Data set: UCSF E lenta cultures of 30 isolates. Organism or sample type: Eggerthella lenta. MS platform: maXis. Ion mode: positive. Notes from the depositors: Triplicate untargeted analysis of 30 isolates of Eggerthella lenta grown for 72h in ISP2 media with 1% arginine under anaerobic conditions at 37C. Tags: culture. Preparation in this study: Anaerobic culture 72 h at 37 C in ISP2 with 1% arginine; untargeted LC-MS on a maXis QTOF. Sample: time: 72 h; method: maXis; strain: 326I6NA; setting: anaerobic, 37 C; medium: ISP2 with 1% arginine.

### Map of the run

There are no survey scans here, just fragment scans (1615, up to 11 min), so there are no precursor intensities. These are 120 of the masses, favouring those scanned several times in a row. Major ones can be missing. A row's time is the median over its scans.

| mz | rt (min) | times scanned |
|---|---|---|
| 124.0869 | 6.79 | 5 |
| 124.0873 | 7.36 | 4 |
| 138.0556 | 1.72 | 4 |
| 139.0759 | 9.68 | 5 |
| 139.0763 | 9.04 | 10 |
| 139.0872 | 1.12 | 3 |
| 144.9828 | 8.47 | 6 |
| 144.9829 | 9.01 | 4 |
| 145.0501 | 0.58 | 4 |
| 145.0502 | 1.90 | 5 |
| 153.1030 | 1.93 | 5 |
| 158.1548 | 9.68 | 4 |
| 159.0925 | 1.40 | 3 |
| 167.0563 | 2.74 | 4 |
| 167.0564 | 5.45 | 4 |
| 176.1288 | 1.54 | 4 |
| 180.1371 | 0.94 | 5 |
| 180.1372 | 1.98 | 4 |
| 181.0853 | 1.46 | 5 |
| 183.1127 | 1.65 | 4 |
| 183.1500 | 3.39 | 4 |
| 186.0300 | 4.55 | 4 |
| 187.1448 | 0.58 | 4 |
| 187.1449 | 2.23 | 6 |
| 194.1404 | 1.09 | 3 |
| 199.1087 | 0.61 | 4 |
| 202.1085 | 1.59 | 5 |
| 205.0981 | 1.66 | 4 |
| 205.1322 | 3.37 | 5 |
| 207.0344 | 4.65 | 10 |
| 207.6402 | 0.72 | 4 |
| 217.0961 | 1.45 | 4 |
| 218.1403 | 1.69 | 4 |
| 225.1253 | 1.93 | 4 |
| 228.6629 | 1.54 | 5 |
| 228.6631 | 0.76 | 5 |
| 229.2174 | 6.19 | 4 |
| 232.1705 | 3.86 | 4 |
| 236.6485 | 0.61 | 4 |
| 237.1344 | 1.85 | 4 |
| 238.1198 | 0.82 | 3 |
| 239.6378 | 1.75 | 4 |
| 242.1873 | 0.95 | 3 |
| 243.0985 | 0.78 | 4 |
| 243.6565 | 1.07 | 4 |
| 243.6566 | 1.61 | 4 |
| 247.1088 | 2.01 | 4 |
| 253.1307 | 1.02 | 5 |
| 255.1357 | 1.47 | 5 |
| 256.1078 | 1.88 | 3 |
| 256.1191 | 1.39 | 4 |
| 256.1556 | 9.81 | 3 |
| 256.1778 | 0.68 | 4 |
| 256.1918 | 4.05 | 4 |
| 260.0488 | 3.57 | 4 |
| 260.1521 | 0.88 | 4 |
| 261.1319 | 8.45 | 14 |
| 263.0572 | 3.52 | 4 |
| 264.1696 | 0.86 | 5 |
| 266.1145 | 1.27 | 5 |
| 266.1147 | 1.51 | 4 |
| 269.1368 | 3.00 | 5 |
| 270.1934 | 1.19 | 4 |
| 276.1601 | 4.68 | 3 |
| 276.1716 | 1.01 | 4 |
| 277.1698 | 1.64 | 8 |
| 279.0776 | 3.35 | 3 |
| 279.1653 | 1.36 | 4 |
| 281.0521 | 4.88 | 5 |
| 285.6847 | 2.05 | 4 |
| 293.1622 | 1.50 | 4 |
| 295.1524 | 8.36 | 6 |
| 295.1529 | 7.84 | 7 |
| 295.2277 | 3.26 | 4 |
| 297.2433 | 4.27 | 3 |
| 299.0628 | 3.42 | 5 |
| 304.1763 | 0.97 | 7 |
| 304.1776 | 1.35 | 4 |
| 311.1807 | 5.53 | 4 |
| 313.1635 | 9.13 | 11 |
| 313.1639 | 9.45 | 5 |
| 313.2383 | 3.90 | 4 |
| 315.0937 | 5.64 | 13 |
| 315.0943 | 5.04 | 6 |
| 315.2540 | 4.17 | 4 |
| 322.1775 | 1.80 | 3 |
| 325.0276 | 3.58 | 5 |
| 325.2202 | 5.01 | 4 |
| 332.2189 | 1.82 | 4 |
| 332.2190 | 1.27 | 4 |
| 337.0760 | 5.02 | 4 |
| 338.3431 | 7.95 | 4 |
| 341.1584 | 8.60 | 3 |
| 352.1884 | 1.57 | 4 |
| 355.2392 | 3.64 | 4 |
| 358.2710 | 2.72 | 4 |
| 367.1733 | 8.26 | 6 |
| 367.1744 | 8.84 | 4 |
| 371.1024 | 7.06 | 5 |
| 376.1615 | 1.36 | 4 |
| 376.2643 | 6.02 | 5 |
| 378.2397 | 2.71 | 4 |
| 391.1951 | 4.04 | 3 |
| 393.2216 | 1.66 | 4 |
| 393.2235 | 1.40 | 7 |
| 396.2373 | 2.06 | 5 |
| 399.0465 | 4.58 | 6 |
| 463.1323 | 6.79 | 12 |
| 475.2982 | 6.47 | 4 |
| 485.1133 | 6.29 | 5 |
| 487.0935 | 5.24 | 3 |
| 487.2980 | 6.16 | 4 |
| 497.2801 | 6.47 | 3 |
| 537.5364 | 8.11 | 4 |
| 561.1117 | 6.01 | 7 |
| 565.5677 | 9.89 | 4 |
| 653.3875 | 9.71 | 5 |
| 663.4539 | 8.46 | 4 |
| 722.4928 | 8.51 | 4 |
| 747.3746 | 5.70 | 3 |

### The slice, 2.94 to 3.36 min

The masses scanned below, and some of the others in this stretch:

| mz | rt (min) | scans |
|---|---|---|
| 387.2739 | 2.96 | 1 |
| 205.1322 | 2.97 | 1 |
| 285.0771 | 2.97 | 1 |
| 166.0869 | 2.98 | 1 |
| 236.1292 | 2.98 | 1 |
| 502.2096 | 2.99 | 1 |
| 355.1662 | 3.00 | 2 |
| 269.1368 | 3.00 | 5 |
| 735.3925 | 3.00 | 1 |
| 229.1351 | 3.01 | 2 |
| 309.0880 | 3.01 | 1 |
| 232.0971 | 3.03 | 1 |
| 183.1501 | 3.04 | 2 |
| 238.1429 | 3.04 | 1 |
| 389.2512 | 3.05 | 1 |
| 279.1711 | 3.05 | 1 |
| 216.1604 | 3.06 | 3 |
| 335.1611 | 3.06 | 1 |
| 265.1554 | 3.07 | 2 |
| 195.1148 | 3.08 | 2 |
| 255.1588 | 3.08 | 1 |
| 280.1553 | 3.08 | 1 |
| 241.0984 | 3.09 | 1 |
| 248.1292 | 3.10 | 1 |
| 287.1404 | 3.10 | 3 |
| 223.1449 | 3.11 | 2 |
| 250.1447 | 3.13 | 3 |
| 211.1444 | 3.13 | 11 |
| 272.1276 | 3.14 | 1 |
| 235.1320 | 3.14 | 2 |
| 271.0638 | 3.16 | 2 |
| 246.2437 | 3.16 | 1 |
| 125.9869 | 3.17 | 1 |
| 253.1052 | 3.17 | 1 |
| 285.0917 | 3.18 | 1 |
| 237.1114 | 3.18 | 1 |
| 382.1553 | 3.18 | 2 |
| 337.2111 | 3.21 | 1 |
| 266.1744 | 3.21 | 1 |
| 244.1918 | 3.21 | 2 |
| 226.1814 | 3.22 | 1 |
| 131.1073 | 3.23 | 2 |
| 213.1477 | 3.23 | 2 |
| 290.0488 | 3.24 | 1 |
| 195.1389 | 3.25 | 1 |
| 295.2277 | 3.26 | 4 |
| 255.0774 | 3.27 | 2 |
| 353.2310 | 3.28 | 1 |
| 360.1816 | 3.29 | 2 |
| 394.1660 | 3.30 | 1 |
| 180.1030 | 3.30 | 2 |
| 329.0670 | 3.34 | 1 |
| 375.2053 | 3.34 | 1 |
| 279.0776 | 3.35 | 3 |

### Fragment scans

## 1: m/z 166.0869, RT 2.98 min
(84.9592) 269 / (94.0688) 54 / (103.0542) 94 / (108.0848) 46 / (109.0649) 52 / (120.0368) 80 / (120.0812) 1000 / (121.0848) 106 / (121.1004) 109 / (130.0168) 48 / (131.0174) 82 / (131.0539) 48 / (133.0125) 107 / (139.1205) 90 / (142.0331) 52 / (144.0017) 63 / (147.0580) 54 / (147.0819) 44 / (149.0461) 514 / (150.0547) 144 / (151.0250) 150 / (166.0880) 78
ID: Neutral losses: CH2O2 to 120.0812. Fragment formulas: 150.0547 C8H8NO2+, 120.0812 C8H10N+, 109.0649 C7H9O+, 103.0542 C8H7+. Composition C9H12NO2+; not identified further. May be an in-source fragment.

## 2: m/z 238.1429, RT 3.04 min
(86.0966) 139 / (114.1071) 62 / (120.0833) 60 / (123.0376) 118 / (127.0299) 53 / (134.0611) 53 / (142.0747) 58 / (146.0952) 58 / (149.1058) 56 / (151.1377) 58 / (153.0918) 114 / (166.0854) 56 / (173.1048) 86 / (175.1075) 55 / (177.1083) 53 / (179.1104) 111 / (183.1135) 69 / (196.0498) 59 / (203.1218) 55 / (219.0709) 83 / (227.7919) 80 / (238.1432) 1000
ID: Ion formula probably C11H21NNaO3+. Another ion of the same compound would help confirm this.

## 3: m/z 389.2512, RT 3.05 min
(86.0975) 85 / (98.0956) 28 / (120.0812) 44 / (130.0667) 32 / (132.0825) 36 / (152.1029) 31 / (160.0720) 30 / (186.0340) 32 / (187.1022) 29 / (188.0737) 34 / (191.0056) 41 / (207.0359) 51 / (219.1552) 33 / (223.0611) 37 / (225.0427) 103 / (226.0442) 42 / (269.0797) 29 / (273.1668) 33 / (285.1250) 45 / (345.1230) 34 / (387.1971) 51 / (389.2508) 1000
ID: Fragments with one fitting formula: 120.0812 C8H10N+, 98.0956 C6H12N+, 86.0975 C5H12N+. No confident formula. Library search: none.

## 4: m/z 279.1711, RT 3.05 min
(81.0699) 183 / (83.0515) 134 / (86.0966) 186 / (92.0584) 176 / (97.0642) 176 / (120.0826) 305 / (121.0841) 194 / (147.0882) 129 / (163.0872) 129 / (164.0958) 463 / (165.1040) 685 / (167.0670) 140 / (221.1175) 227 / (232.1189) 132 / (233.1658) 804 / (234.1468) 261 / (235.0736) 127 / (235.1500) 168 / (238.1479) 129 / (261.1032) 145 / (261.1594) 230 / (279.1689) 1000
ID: Neutral losses: H2O to 261.1594, CH2O2 to 233.1658. Fragment formulas: 261.1594 C15H21N2O2+, 233.1658 C14H21N2O+, 221.1175 C13H17O3+. Composition C15H23N2O3+; not identified further. May be an in-source fragment.

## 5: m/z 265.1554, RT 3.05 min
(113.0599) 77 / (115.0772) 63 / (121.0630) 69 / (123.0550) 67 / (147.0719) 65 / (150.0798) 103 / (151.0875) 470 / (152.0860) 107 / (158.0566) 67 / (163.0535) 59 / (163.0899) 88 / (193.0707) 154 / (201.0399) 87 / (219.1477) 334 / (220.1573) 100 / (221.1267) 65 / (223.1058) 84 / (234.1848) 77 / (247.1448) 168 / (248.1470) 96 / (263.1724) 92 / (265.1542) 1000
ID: Neutral losses: H2O to 247.1448. Ion formula probably C14H21N2O3+.

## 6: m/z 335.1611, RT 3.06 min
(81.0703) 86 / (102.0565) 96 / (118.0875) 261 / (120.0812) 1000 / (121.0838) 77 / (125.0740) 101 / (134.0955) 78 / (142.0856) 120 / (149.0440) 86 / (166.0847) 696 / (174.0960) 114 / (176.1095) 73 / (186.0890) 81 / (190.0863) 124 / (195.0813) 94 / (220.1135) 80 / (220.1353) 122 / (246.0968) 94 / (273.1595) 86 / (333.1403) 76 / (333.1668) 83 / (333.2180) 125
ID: Assigned ions: 190.0863 C11H12NO2+, 142.0856 C7H12NO2+, 120.0812 C8H10N+, 118.0875 C5H12NO2+. Ion formula probably C17H23N2O5+. Estimated probability 0.54. Class: Carboxylic acids and derivatives.

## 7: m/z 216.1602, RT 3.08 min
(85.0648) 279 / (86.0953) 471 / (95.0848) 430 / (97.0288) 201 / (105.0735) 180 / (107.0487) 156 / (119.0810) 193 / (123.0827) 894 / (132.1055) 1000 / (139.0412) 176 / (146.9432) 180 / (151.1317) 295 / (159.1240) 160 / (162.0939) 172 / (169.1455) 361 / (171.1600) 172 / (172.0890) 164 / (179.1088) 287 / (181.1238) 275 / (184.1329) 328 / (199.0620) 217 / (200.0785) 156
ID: Neutral losses: CH4O to 184.1329, H2O + NH3 to 181.1238. Peaks explained: 184.1329 C10H18NO2+, 95.0848 C7H11+, 85.0648 C5H9O+. Likely formula C11H21NO3 ([M+H]+, ion C11H22NO3+).

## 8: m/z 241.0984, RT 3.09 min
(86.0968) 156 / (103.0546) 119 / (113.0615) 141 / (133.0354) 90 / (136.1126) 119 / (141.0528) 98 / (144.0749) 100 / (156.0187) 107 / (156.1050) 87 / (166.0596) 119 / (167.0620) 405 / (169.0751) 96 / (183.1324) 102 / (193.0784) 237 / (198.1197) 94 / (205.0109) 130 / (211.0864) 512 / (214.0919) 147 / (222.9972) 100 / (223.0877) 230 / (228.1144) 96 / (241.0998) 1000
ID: Neutral losses: H2O to 223.0877. Fragments with one fitting formula: 103.0546 C8H7+, 86.0968 C5H12N+. No confident formula. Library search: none.

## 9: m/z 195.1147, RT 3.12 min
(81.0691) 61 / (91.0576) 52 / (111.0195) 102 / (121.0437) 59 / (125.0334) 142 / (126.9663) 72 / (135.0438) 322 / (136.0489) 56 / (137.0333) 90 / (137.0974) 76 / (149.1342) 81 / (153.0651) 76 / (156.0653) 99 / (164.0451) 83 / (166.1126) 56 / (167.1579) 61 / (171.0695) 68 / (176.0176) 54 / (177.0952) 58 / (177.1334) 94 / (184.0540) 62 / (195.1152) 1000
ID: Fragments with one fitting formula: 137.0974 C9H13O+. No confident formula. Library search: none.

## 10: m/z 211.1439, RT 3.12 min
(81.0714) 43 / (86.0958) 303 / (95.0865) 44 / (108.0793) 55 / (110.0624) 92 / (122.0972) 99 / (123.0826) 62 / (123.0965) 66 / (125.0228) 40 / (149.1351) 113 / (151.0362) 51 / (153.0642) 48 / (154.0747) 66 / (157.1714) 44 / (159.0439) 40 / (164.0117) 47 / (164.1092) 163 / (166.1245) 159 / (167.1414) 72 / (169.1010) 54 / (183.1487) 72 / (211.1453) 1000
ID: Neutral losses: CO to 183.1487. Assigned ions: 183.1487 C10H19N2O+, 122.0972 C8H12N+, 95.0865 C7H11+, 86.0958 C5H12N+. Ion formula probably C11H19N2O2+.

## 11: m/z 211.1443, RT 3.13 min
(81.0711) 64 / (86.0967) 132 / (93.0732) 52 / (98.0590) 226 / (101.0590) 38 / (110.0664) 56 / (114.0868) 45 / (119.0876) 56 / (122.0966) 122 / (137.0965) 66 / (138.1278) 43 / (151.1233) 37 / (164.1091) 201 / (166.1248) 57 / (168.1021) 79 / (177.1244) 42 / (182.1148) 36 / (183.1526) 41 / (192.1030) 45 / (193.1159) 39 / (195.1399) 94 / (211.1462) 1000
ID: Neutral losses: C2H4O2 to 151.1233. Fragments with one fitting formula: 151.1233 C9H15N2+, 138.1278 C9H16N+, 122.0966 C8H12N+, 86.0967 C5H12N+. No confident formula. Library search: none.

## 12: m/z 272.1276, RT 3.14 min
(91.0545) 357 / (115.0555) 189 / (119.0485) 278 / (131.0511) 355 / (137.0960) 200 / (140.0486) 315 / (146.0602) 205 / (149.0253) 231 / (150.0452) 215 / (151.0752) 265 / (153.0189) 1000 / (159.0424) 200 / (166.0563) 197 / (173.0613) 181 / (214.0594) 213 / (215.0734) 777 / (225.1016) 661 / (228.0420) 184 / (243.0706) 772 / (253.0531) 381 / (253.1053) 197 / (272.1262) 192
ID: Ion formula probably C14H19NNaO3+. Another ion of the same compound would help confirm this.

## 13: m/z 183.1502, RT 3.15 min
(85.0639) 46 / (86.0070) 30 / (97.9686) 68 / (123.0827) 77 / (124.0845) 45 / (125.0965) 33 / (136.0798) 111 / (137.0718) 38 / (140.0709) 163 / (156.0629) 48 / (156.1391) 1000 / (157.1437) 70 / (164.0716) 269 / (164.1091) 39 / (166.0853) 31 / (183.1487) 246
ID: Neutral losses: HCN to 156.1391. Likely formula C10H18N2O ([M+H]+, ion C10H19N2O+). A better scan would help confirm this. Estimated probability 0.79.

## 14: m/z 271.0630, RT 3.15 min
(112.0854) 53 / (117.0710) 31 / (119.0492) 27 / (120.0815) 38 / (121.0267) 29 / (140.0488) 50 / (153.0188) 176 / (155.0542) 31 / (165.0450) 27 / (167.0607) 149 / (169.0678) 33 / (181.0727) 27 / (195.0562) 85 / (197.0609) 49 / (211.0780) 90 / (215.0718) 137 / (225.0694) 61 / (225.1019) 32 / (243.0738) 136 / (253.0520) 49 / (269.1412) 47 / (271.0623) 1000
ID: Neutral losses: H2O to 253.0520. Fragments with one fitting formula: 117.0710 C9H9+. No confident formula. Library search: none.

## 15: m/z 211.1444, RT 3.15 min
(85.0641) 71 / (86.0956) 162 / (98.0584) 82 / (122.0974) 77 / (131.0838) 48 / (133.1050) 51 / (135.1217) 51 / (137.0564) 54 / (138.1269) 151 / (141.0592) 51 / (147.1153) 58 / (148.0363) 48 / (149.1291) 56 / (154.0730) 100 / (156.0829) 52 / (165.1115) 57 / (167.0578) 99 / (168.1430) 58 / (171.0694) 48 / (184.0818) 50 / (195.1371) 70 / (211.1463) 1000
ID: Fragments with one fitting formula: 122.0974 C8H12N+, 86.0956 C5H12N+. No confident formula. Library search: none.

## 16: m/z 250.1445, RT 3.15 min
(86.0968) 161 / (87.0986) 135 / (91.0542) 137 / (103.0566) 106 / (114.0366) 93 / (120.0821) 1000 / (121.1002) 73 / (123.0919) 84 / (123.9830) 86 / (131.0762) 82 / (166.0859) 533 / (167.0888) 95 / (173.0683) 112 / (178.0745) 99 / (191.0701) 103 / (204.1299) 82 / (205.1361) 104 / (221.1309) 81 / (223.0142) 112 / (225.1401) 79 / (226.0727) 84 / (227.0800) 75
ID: Neutral losses: C3H9N to 191.0701. Composition C14H20NO3+; not identified further.

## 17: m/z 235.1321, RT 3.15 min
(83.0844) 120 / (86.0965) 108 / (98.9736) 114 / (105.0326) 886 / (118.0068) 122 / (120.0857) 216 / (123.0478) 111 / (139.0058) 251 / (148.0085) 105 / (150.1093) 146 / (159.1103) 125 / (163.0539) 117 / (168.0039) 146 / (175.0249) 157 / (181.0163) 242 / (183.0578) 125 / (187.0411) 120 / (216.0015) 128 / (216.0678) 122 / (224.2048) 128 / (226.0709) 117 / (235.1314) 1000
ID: Fragments with one fitting formula: 86.0965 C5H12N+. No confident formula. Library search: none.

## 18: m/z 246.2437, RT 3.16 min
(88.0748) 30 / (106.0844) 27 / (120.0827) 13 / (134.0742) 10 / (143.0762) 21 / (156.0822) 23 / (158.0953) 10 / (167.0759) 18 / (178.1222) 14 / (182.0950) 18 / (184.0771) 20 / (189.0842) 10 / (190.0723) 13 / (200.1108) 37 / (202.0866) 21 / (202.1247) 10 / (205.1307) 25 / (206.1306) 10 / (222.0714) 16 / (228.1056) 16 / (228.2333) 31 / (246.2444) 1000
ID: Neutral losses: H2O to 228.2333. No confident formula. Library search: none.

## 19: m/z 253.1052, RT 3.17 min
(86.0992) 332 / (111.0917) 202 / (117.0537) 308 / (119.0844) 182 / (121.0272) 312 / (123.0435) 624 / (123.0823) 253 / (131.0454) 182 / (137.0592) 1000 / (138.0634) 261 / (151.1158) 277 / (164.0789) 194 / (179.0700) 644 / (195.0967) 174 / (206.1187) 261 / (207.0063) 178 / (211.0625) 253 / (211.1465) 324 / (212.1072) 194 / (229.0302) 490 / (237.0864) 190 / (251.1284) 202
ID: Ion formula probably C11H18NaO5+. The call may need more than this one scan.

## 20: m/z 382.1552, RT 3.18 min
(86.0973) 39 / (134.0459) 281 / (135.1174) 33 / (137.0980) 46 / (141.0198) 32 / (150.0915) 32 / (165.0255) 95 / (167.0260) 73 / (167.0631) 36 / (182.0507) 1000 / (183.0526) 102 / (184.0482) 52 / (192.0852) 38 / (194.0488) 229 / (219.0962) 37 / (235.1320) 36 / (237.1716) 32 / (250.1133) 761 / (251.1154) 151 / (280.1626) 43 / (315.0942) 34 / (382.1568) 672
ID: Neutral losses: C5H8O4 to 250.1133. Assigned product ions: 250.1133 C11H16N5S+, 182.0507 C6H8N5S+. [M+H]+ of C16H23N5O4S, probably CSc1nc(NCC=C(C)C)c2ncn(C3OC(CO)C(O)C3O)c2n1. Estimated probability 0.74. Class: Purine nucleosides.
Candidates for C16H23N5O4S [M+H]+, with the chance of each:
- 0.74 CSc1nc(NCC=C(C)C)c2ncn(C3OC(CO)C(O)C3O)c2n1
- 0.26 other

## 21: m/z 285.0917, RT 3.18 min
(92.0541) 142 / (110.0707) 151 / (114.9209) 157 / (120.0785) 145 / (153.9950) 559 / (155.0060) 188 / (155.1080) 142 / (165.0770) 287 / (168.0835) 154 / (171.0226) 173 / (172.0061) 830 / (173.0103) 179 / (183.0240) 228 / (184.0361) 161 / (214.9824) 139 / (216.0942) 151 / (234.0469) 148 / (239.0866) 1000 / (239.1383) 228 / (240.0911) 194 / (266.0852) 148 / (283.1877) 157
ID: Neutral losses: CH2O2 to 239.0866. Fragments with one fitting formula: 155.1080 C9H15O2+. Candidate ion formulas, none certain: C12H17N2O4S+, score 0.18. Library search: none.

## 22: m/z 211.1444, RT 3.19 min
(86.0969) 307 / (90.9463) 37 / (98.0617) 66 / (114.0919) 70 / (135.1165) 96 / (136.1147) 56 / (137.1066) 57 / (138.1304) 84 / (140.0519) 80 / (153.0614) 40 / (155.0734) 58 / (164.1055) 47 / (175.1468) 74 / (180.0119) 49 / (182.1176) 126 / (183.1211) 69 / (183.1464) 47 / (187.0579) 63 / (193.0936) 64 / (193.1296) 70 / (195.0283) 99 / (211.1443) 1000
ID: Composition C11H19N2O2+; not identified further.

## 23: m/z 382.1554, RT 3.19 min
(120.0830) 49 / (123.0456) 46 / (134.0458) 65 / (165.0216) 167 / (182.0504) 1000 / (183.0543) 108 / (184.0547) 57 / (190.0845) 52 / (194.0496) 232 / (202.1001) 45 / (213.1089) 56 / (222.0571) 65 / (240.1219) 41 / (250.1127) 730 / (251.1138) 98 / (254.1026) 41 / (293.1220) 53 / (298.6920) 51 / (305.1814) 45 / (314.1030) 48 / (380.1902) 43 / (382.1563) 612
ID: Neutral losses: C5H8O4 to 250.1127. Fragments: 202.1001 C8H16N3OS+, 182.0504 C6H8N5S+, 165.0216 C5H9O4S+. [M+H]+ of C16H23N5O4S, probably CSc1nc(NCC=C(C)C)c2ncn(C3OC(CO)C(O)C3O)c2n1. Estimated probability 0.72. Class: Purine nucleosides.
Candidates for C16H23N5O4S [M+H]+, with the chance of each:
- 0.72 CSc1nc(NCC=C(C)C)c2ncn(C3OC(CO)C(O)C3O)c2n1
- 0.28 other

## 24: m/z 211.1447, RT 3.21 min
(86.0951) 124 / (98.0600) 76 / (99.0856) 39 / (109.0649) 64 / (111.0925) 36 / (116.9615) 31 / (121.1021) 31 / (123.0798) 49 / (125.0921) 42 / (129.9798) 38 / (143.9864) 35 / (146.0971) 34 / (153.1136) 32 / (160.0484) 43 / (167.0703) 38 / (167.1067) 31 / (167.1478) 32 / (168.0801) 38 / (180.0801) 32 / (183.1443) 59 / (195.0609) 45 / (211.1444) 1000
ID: Ion formula probably C11H19N2O2+.

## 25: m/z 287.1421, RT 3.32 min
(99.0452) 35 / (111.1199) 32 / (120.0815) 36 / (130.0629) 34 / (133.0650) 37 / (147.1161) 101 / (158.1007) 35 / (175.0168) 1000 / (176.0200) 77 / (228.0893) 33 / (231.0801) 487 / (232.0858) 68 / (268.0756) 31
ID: Neutral losses: C4H8 to 231.0801. Assigned ions: 175.0168 C6H8O4P+, 147.1161 C11H15+. Ion formula probably C14H24O4P+. Estimated probability 0.64.
Candidates for C14H23O4P [M+H]+, with the chance of each:
- 0.38 dibutyl phenyl phosphate, CCCCOP(=O)(OCCCC)Oc1ccccc1
- 0.62 other

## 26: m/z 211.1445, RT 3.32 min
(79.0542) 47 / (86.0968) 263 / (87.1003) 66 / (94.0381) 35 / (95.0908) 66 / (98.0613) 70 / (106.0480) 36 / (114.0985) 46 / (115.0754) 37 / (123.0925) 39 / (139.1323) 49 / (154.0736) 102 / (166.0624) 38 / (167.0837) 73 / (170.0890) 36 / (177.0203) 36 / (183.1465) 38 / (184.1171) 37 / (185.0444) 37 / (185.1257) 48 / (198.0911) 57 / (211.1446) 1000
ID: Ion formula probably C11H19N2O2+.

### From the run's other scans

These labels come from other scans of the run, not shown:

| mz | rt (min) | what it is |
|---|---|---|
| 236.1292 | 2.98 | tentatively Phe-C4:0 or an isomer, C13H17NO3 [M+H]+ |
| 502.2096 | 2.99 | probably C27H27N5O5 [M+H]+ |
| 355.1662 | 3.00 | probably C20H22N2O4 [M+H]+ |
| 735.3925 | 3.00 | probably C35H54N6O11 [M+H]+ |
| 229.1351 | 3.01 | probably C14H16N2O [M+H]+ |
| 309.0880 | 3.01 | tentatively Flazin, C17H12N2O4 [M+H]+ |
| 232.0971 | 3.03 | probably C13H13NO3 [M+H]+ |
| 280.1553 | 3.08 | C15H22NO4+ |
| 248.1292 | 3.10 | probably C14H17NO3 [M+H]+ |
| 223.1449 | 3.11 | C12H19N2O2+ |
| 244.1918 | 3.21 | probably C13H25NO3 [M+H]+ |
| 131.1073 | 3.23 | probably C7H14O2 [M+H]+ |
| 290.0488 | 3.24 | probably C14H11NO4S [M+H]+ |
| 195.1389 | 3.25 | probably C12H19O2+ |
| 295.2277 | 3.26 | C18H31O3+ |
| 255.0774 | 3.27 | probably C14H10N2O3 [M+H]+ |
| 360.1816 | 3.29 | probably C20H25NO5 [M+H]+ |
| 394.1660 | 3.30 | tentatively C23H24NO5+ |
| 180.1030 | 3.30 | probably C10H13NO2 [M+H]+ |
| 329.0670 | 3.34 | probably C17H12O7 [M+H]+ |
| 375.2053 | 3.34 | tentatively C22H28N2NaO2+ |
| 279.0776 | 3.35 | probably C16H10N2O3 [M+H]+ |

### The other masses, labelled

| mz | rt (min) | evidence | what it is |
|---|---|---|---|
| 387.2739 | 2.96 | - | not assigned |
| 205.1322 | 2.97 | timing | probably [M+Na]+ of the molecule that gives 183.1501 (C10H18N2O) |
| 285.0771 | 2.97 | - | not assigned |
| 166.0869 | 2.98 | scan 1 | probably C9H12NO2+ |
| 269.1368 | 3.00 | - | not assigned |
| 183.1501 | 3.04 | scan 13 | probably C10H18N2O [M+H]+ |
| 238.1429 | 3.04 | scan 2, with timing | probably [M+Na]+ of the molecule that gives 216.1604 (C11H21NO3) |
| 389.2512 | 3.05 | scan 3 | not assigned |
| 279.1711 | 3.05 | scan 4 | probably C15H23N2O3+ |
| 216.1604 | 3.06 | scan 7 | probably C11H21NO3 [M+H]+ |
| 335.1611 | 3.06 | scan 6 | tentatively C17H23N2O5+ |
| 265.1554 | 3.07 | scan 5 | tentatively C14H21N2O3+ |
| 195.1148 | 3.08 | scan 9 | not assigned |
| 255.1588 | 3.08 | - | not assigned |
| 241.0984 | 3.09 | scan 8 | not assigned |
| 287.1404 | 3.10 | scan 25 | tentatively C14H24O4P+ |
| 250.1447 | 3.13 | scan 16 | probably C14H20NO3+ |
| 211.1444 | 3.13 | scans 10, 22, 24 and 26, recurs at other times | tentatively C11H19N2O2+ (perhaps background, or a peak's tail) |
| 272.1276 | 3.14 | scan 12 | tentatively C14H19NNaO3+ |
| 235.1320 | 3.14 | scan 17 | not assigned |
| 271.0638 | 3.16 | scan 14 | not assigned |
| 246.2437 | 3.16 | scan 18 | not assigned |
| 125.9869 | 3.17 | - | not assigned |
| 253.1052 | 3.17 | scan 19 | tentatively C11H18NaO5+ |
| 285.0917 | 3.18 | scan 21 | not assigned |
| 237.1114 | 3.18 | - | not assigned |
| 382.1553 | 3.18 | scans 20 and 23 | likely CSc1nc(NCC=C(C)C)c2ncn(C3OC(CO)C(O)C3O)c2n1, C16H23N5O4S [M+H]+ |
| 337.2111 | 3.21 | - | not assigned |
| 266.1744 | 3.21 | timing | probably [M+Na]+ of the molecule that gives 244.1918 (C13H25NO3) |
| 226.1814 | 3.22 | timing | probably [M+H-H2O]+ of the molecule that gives 244.1918 (C13H25NO3) |
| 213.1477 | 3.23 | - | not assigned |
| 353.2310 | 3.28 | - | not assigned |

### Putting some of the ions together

- At 3.04 min, 2 masses probably come from one molecule, C10H18N2O: 183.1501 [M+H]+ and 205.1322 [M+Na]+.
- At 3.06 min, 2 masses probably come from one molecule, C11H21NO3: 216.1604 [M+H]+ and 238.1429 [M+Na]+.
- At 3.21 min, 3 masses probably come from one molecule, C13H25NO3: 244.1918 [M+H]+, 266.1744 [M+Na]+ and 226.1814 [M+H-H2O]+.